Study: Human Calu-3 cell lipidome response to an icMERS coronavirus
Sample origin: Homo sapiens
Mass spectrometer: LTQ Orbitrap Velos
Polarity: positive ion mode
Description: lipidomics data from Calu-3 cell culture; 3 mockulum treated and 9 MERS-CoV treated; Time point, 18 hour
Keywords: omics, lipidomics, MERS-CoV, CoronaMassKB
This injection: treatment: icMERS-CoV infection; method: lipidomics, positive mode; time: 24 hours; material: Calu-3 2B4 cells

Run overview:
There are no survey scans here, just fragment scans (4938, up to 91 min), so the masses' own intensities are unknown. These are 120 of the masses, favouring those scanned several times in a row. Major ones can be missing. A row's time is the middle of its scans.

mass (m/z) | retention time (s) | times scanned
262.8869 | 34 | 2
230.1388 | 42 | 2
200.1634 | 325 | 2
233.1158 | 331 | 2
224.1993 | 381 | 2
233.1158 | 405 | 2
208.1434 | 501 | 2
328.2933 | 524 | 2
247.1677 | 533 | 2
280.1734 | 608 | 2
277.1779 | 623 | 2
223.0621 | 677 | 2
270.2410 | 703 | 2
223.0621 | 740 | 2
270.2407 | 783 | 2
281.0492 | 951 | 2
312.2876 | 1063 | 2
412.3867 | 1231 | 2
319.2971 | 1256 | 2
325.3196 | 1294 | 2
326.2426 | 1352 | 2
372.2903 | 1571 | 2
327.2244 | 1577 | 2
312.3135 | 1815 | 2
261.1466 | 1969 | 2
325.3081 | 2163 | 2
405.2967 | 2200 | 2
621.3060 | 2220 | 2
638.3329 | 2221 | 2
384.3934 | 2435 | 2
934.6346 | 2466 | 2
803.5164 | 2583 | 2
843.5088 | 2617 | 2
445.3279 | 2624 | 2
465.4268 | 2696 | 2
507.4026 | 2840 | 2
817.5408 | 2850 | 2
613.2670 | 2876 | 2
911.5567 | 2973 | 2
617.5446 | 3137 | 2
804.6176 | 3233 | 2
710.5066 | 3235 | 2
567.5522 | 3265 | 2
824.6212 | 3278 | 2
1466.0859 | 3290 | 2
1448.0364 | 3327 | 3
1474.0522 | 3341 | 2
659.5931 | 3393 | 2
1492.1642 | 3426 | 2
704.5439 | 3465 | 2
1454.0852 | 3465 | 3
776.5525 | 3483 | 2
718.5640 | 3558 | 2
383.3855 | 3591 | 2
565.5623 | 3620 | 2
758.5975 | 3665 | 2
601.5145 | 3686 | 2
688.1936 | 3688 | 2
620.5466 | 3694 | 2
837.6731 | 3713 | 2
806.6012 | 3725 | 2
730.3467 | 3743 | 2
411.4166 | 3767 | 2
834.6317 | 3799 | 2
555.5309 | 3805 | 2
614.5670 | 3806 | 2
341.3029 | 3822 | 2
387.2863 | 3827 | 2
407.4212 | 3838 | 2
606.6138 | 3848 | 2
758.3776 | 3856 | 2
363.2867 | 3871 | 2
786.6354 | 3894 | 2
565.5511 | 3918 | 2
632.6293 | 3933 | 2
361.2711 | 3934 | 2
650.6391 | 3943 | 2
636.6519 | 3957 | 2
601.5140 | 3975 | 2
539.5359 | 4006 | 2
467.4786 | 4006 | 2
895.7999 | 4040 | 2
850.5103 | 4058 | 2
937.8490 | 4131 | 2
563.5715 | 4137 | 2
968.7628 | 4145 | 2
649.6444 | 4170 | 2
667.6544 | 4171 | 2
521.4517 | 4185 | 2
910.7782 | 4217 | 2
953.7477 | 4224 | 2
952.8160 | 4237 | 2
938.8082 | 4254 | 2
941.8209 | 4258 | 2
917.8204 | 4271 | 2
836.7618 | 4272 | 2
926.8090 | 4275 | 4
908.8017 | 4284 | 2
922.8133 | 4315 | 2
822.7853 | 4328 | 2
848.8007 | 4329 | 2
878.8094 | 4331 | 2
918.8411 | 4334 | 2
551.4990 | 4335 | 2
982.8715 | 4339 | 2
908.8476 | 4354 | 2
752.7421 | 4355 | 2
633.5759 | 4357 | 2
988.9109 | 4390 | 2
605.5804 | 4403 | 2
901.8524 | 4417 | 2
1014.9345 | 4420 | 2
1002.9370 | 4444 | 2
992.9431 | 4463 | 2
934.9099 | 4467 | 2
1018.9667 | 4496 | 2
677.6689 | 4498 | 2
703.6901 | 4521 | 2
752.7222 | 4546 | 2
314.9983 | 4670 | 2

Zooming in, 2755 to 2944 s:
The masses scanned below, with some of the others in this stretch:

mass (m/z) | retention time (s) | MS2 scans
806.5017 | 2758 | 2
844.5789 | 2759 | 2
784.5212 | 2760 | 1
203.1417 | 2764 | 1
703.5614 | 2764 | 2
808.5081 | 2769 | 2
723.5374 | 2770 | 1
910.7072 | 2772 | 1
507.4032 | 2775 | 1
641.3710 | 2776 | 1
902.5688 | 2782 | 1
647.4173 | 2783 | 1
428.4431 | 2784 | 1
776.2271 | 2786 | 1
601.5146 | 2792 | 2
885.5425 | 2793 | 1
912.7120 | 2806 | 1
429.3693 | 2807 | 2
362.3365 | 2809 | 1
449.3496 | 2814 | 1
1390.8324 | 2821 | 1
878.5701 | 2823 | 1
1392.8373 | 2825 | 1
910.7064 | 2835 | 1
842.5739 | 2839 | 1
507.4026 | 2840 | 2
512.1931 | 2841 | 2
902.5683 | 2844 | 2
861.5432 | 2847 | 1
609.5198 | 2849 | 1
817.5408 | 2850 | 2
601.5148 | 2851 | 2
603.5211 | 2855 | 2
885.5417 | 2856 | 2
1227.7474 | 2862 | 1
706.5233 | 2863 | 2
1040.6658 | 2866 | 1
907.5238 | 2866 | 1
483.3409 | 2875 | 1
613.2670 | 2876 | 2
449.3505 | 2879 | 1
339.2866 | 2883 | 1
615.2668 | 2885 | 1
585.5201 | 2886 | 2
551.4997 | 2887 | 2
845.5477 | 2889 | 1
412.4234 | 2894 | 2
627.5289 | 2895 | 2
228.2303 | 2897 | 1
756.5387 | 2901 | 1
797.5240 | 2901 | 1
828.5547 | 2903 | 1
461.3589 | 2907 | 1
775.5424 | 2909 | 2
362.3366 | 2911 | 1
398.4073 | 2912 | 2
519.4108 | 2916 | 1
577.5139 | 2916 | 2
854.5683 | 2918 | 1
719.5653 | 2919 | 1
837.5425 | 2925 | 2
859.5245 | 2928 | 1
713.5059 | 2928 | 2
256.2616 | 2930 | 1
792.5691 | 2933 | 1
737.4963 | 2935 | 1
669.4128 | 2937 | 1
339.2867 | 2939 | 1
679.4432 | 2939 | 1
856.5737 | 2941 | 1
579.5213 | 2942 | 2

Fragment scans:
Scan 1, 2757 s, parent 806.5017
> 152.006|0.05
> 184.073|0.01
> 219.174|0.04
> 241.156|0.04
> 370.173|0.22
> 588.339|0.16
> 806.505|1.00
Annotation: Tentatively CC(C)Cc1cc(Cn2c(=O)n(Cc3cc(CC(C)C)c(O)c(C(C)(C)C)c3)c(=O)n(Cc3cc(CC(C)C)c(O)c(C(C)(C)C)c3)c2=O)cc(C(C)(C)C)c1O or a related isomer (C48H69N3O6, [M+Na]+). (p = 0.51).
Peaks:
- 806.505: precursor
- 370.173: C18H25N3NaO4+
- 241.156: C15H22NaO+
- 219.174: C15H23O+
- 152.006: C3H3N3NaO3+

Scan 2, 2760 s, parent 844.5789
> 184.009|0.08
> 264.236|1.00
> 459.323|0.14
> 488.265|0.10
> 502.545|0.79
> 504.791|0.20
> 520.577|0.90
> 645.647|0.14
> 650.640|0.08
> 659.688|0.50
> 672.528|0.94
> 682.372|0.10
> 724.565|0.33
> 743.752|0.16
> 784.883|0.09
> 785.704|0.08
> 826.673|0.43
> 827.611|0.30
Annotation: Best ion formula, uncertain: C49H83NO8P+.

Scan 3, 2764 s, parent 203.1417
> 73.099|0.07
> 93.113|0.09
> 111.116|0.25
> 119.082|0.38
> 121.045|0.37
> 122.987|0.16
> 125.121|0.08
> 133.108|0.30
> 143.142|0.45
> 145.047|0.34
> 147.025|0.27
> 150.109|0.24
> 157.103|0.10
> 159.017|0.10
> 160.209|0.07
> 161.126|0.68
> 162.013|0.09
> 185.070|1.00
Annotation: Best ion formula, uncertain: C14H19O+. This spectrum alone may not be enough to confirm it. Much of the strong signal is not assigned to this ion.

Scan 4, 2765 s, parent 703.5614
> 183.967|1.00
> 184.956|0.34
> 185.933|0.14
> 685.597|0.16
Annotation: Best ion formula, uncertain: C39H78N2O6P+. What was isolated is the M+2 isotope of that ion.

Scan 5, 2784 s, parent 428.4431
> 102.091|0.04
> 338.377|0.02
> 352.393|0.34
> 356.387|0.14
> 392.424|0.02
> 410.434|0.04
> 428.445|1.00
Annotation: The ion is C27H58NO2+. (p = 0.97).
Peaks:
- 428.445: precursor
- 410.434: C27H56NO+ (H2O lost)
- 392.424: C27H54N+ (2 H2O lost)
- 356.387: C23H50NO+ (C4H8O lost)
- 352.393: C24H50N+ (C3H8O2 lost)
- 338.377: C23H48N+ (C4H10O2 lost)
- 102.091: C5H12NO+

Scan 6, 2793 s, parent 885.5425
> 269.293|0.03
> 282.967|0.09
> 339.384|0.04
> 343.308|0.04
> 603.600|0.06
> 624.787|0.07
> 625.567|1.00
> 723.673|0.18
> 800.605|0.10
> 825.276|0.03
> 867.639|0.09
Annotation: A weak lead: PI 38:5, C47H81O13P, [M+H]+. This scan alone may not settle the call. (p = 0.69)

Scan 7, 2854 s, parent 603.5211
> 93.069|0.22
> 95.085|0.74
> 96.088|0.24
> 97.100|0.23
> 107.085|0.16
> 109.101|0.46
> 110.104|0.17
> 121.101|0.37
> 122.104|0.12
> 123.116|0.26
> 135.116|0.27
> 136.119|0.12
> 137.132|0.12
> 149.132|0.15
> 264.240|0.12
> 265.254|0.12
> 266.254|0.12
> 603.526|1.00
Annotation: Best ion formula, uncertain: C39H69O4+.

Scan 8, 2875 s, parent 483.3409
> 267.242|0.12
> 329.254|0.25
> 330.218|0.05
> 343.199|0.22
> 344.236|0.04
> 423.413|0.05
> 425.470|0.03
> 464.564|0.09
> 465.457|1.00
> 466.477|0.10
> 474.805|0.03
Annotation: The ion is C29H48NaO4+. This scan alone may not settle the call.

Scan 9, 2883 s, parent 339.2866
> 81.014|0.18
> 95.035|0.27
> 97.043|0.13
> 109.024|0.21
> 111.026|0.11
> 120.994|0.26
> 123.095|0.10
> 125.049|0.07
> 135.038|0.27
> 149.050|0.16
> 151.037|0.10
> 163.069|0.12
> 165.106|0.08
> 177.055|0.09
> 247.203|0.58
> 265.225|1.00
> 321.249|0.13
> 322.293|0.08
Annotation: The ion is C21H39O3+. This scan alone may not settle the call. Much of the strong signal is not assigned to this ion.

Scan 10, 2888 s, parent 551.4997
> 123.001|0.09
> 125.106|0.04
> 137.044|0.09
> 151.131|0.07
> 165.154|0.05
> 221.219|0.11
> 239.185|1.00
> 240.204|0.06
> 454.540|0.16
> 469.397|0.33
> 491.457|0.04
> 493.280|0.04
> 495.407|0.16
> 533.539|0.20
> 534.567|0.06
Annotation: The ion is C35H67O4+. This scan alone may not settle the call.

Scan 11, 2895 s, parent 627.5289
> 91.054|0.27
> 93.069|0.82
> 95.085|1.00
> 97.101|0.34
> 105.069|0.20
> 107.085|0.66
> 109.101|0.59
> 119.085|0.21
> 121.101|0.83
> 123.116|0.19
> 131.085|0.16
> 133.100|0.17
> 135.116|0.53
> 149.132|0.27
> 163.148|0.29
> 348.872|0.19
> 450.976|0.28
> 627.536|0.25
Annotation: C41H71O4+; most likely C41H72O5 as [M+H-H2O]+. No structure assigned. (p = 0.98). Class: Glycerolipids.
Peaks:
- 627.536: precursor
- 163.148: C12H19+
- 149.132: C11H17+
- 135.116: C10H15+
- 133.100: C10H13+
- 131.085: C10H11+
- 123.116: C9H15+
- 121.101: C9H13+
- 119.085: C9H11+
- 109.101: C8H13+
- 107.085: C8H11+
- 105.069: C8H9+
- 97.101: C7H13+
- 95.085: C7H11+
- 93.069: C7H9+
- 91.054: C7H7+

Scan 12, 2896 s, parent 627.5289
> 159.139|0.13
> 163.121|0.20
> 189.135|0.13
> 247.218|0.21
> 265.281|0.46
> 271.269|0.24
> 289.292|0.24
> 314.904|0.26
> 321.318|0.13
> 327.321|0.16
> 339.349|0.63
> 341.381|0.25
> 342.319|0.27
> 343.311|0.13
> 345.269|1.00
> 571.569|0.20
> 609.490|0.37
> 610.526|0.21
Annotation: The ion is C41H71O4+. This scan alone may not settle the call. Much of the strong signal is not assigned to this ion.

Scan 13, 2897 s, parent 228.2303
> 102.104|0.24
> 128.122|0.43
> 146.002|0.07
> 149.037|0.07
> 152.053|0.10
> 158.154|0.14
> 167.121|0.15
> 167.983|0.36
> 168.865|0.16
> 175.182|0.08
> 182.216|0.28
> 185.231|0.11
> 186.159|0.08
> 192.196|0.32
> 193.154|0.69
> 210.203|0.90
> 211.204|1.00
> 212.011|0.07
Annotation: Best ion formula, uncertain: C14H30NO+. Much of the strong signal is not assigned to this ion.

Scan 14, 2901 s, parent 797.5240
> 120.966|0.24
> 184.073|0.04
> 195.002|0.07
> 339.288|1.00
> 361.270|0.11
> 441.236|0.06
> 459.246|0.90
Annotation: Best ion formula, uncertain: C42H79NaO10P+.
Peaks:
- 459.246: C21H41NaO7P+
- 441.236: C21H39NaO6P+
- 361.270: C21H38NaO3+
- 339.288: C21H39O3+
- 195.002: C3H9NaO6P+

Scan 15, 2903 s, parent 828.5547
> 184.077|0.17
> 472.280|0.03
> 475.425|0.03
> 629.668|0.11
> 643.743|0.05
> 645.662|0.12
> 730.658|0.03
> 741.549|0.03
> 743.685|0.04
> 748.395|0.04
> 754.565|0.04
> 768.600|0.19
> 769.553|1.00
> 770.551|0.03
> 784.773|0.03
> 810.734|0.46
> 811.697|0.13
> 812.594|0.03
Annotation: Best ion formula, uncertain: C41H83NO13P+. This ion alone may not settle the call.

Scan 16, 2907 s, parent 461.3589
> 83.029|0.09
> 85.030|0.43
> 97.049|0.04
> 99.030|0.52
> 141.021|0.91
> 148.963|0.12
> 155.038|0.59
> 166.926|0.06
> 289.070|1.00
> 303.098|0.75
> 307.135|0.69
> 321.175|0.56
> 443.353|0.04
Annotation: Best ion formula, uncertain: C29H49O4+. This scan alone may not settle the call. Much of the strong signal is not assigned to this ion.

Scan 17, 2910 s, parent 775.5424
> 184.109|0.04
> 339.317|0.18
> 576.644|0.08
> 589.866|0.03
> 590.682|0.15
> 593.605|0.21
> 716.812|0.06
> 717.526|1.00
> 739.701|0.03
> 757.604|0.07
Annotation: Best ion formula, uncertain: C42H80O10P+. This scan alone may not settle the call. Much of the strong signal is not assigned to this ion.

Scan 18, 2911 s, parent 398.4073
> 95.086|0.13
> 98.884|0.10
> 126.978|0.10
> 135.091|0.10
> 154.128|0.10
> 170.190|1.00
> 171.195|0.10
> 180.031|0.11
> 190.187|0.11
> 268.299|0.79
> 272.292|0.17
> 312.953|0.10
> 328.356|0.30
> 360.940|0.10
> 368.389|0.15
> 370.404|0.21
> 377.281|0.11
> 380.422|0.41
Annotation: Low-mass fragments fit 170.190 C11H24N+, 135.091 C8H11N2+. No confident formula. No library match.

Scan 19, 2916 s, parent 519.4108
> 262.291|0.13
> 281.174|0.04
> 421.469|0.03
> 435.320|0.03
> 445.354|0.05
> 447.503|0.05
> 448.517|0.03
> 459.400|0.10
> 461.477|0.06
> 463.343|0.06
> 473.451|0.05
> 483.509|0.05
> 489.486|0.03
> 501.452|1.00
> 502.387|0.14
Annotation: Best ion formula, uncertain: C31H55N2O4+. This scan alone may not settle the call.

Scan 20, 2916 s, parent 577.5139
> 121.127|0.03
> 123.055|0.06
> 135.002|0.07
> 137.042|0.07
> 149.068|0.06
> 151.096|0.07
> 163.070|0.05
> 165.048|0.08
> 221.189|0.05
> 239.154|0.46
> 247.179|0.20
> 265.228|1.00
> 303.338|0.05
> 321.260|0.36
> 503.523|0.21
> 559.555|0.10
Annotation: The ion is C37H69O4+. This scan alone may not settle the call.

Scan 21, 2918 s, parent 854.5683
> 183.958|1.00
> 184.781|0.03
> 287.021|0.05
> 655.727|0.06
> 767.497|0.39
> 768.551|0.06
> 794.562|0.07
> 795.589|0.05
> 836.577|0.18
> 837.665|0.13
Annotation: Best ion formula, uncertain: C43H85NO13P+. This scan alone may not settle the call. Much of the strong signal is not assigned to this ion.

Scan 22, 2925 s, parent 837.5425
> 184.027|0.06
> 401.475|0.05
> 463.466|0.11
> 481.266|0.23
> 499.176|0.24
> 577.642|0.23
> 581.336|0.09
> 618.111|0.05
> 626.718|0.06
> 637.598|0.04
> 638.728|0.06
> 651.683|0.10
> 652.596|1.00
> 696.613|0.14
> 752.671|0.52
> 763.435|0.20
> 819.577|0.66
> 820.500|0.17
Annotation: Best ion formula, uncertain: C43H82O13P+. This ion alone may not settle the call. Much of the strong signal is not assigned to this ion.

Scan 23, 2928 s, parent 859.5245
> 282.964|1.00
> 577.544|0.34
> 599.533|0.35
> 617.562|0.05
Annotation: Best ion formula, uncertain: C43H81NaO13P+. This scan alone may not settle the call.

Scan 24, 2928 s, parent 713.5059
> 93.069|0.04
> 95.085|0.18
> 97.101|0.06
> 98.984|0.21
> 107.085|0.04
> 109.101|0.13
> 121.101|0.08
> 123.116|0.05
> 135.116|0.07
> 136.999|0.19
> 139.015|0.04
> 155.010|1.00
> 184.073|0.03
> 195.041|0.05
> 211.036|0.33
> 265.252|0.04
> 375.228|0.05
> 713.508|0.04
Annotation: A weak lead: PA 37:3, C40H73O8P, [M+H]+. (p = 0.52).
Peaks:
- 713.508: precursor
- 375.228: C19H36O5P+
- 211.036: C6H12O6P+
- 195.041: C6H12O5P+
- 155.010: C3H8O5P+
- 136.999: C3H6O4P+
- 135.116: C10H15+
- 123.116: C9H15+
- 121.101: C9H13+
- 109.101: C8H13+
- 98.984: H4O4P+
- 97.101: C7H13+
- 95.085: C7H11+
- 93.069: C7H9+

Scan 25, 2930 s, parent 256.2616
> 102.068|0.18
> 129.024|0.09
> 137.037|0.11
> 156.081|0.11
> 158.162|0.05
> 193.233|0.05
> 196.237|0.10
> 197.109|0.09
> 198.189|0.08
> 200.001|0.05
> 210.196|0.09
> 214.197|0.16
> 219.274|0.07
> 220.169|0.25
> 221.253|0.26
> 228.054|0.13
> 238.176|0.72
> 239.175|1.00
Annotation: Best ion formula, uncertain: C16H34NO+. This scan alone may not settle the call. Much of the strong signal is not assigned to this ion.

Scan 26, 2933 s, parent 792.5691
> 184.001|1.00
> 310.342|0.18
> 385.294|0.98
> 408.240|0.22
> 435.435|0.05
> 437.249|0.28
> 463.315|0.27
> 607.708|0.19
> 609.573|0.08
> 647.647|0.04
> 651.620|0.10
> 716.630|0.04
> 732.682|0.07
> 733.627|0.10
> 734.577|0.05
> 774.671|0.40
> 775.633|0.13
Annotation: Best ion formula, uncertain: C42H83NO10P+. (p = 0.84). Class: Glycerophospholipids.
Peaks:
- 463.315: C24H48O6P+
- 408.240: C23H37O4P+•
- 385.294: C22H41O5+
- 184.001: C3H7NO6P+

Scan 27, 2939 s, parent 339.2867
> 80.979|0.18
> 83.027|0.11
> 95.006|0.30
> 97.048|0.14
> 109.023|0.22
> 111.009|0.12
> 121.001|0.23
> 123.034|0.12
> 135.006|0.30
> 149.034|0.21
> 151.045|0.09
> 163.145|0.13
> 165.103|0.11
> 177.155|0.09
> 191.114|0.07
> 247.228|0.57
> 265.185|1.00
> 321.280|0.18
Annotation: The ion is C21H39O3+. This scan alone may not settle the call. Much of the strong signal is not assigned to this ion.

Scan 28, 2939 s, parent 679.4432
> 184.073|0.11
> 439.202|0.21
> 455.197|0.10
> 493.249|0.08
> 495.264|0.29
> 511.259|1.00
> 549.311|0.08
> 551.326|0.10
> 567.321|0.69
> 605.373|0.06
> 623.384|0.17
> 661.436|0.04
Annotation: Best ion formula, uncertain: C42H64O5P+. (p = 0.53).
Peaks:
- 623.384: C38H56O5P+ (C4H8 lost)
- 605.373: C38H54O4P+ (C4H10O lost)
- 567.321: C34H48O5P+
- 551.326: C34H48O4P+
- 549.311: C34H46O4P+
- 511.259: C30H40O5P+
- 495.264: C30H40O4P+
- 493.249: C30H38O4P+
- 455.197: C26H32O5P+
- 439.202: C26H32O4P+
Structure candidates for C42H63O5P [M+H]+, most likely first:
- CC(C)(C)c1ccc(OP(=O)(Oc2ccc(C(C)(C)C)cc2C(C)(C)C)Oc2ccc(C(C)(C)CO)cc2C(C)(C)C)c(C(C)(C)C)c1 (in silico) 14%
- not listed 86%

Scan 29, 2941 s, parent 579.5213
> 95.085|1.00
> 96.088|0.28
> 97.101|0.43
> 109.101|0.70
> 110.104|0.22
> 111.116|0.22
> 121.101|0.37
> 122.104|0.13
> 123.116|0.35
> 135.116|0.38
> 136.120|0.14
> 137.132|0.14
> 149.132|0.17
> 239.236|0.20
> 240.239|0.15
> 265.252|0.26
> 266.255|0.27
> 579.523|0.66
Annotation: Low-mass fragments fit 149.132 C11H17+, 137.132 C10H17+, 135.116 C10H15+, 123.116 C9H15+, 121.101 C9H13+, 111.116 C8H15+, 109.101 C8H13+, 97.101 C7H13+, 95.085 C7H11+. Formula candidates: C39H67N2O+, score 0.10. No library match.

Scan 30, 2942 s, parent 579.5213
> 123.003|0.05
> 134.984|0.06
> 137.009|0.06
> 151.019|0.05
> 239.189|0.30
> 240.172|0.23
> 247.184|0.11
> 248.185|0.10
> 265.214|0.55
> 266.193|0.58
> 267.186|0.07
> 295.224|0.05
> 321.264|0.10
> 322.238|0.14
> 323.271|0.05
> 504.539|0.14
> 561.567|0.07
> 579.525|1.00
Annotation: Best ion formula, uncertain: C37H69O4+. What was isolated is the M+2 isotope of that ion.

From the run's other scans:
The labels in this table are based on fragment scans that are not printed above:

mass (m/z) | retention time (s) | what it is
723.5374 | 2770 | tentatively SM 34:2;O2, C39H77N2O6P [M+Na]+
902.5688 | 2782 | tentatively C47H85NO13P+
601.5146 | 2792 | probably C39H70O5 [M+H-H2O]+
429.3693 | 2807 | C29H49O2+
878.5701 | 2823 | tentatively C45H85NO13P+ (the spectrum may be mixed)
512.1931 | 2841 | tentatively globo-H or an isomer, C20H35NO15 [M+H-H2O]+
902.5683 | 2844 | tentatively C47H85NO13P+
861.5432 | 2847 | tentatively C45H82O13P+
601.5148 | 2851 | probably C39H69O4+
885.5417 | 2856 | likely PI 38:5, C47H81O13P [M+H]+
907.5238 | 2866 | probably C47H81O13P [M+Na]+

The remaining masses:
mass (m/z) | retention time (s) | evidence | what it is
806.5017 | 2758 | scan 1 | tentatively CC(C)Cc1cc(Cn2c(=O)n(Cc3cc(CC(C)C)c(O)c(C(C)(C)C)c3)c(=O)n(Cc3cc(CC(C)C)c(O)c(C(C)(C)C)c3)c2=O)cc(C(C)(C)C)c1O or an isomer, C48H69N3O6 [M+Na]+, usually a lab contaminant
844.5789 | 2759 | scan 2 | tentatively C49H83NO8P+
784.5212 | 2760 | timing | probably [M+H]+ of the molecule that gives 806.5017 (C48H69N3O6), usually a lab contaminant
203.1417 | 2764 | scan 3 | tentatively C14H19O+ (the spectrum may be mixed)
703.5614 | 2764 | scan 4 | perhaps an isotope peak of C39H78N2O6P+
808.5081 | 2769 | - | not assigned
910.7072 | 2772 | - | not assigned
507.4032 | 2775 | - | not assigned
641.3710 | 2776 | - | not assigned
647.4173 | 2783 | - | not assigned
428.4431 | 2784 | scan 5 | C27H58NO2+
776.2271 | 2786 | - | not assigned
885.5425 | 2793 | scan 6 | tentatively PI 38:5, C47H81O13P [M+H]+
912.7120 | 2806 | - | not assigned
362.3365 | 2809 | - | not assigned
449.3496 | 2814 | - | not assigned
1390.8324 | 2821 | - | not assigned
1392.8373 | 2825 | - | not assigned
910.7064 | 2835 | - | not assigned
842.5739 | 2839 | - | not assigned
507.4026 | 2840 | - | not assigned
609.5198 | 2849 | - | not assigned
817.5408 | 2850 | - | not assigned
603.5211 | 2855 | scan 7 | perhaps an isotope peak of C39H69O4+
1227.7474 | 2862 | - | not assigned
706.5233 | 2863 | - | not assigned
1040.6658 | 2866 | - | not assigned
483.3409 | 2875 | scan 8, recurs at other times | probably C29H48NaO4+ (perhaps background, or a peak's tail)
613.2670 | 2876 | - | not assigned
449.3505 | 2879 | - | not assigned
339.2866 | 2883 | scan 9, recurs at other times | probably C21H39O3+ (the spectrum may be mixed) (perhaps background, or a peak's tail)
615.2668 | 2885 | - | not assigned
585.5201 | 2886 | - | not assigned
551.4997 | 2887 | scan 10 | probably C35H67O4+
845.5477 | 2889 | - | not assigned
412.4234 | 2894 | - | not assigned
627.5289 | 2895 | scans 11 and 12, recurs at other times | probably C41H72O5 [M+H-H2O]+ (perhaps background, or a peak's tail)
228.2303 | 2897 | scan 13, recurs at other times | tentatively C14H30NO+ (the spectrum may be mixed) (perhaps background, or a peak's tail)
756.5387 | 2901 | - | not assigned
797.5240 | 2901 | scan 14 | tentatively C42H79NaO10P+
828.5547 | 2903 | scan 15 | tentatively C41H83NO13P+
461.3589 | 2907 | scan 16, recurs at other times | tentatively C29H49O4+ (the spectrum may be mixed) (perhaps background, or a peak's tail)
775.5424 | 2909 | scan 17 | tentatively C42H80O10P+ (the spectrum may be mixed)
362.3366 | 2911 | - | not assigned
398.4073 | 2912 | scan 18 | not assigned
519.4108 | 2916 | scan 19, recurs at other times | tentatively C31H55N2O4+ (perhaps background, or a peak's tail)
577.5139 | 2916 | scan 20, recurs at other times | probably C37H69O4+ (perhaps background, or a peak's tail)
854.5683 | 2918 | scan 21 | tentatively C43H85NO13P+ (the spectrum may be mixed)
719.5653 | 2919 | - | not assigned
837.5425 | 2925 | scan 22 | tentatively C43H82O13P+ (the spectrum may be mixed)
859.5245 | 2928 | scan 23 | tentatively C43H81NaO13P+
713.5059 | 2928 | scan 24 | tentatively PA 37:3, C40H73O8P [M+H]+
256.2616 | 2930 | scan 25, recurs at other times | tentatively C16H34NO+ (the spectrum may be mixed) (perhaps background, or a peak's tail)
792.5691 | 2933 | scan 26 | tentatively C42H83NO10P+
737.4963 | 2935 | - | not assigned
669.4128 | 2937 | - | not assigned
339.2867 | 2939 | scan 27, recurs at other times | probably C21H39O3+ (the spectrum may be mixed) (perhaps background, or a peak's tail)
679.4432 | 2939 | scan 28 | tentatively C42H64O5P+
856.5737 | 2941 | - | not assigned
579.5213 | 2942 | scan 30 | perhaps an isotope peak of C37H69O4+

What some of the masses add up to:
- At 2758 s, 2 masses probably come from one molecule, tentatively CC(C)Cc1cc(Cn2c(=O)n(Cc3cc(CC(C)C)c(O)c(C(C)(C)C)c3)c(=O)n(Cc3cc(CC(C)C)c(O)c(C(C)(C)C)c3)c2=O)cc(C(C)(C)C)c1O or an isomer (C48H69N3O6), usually a lab contaminant: 806.5017 [M+Na]+ and 784.5212 [M+H]+.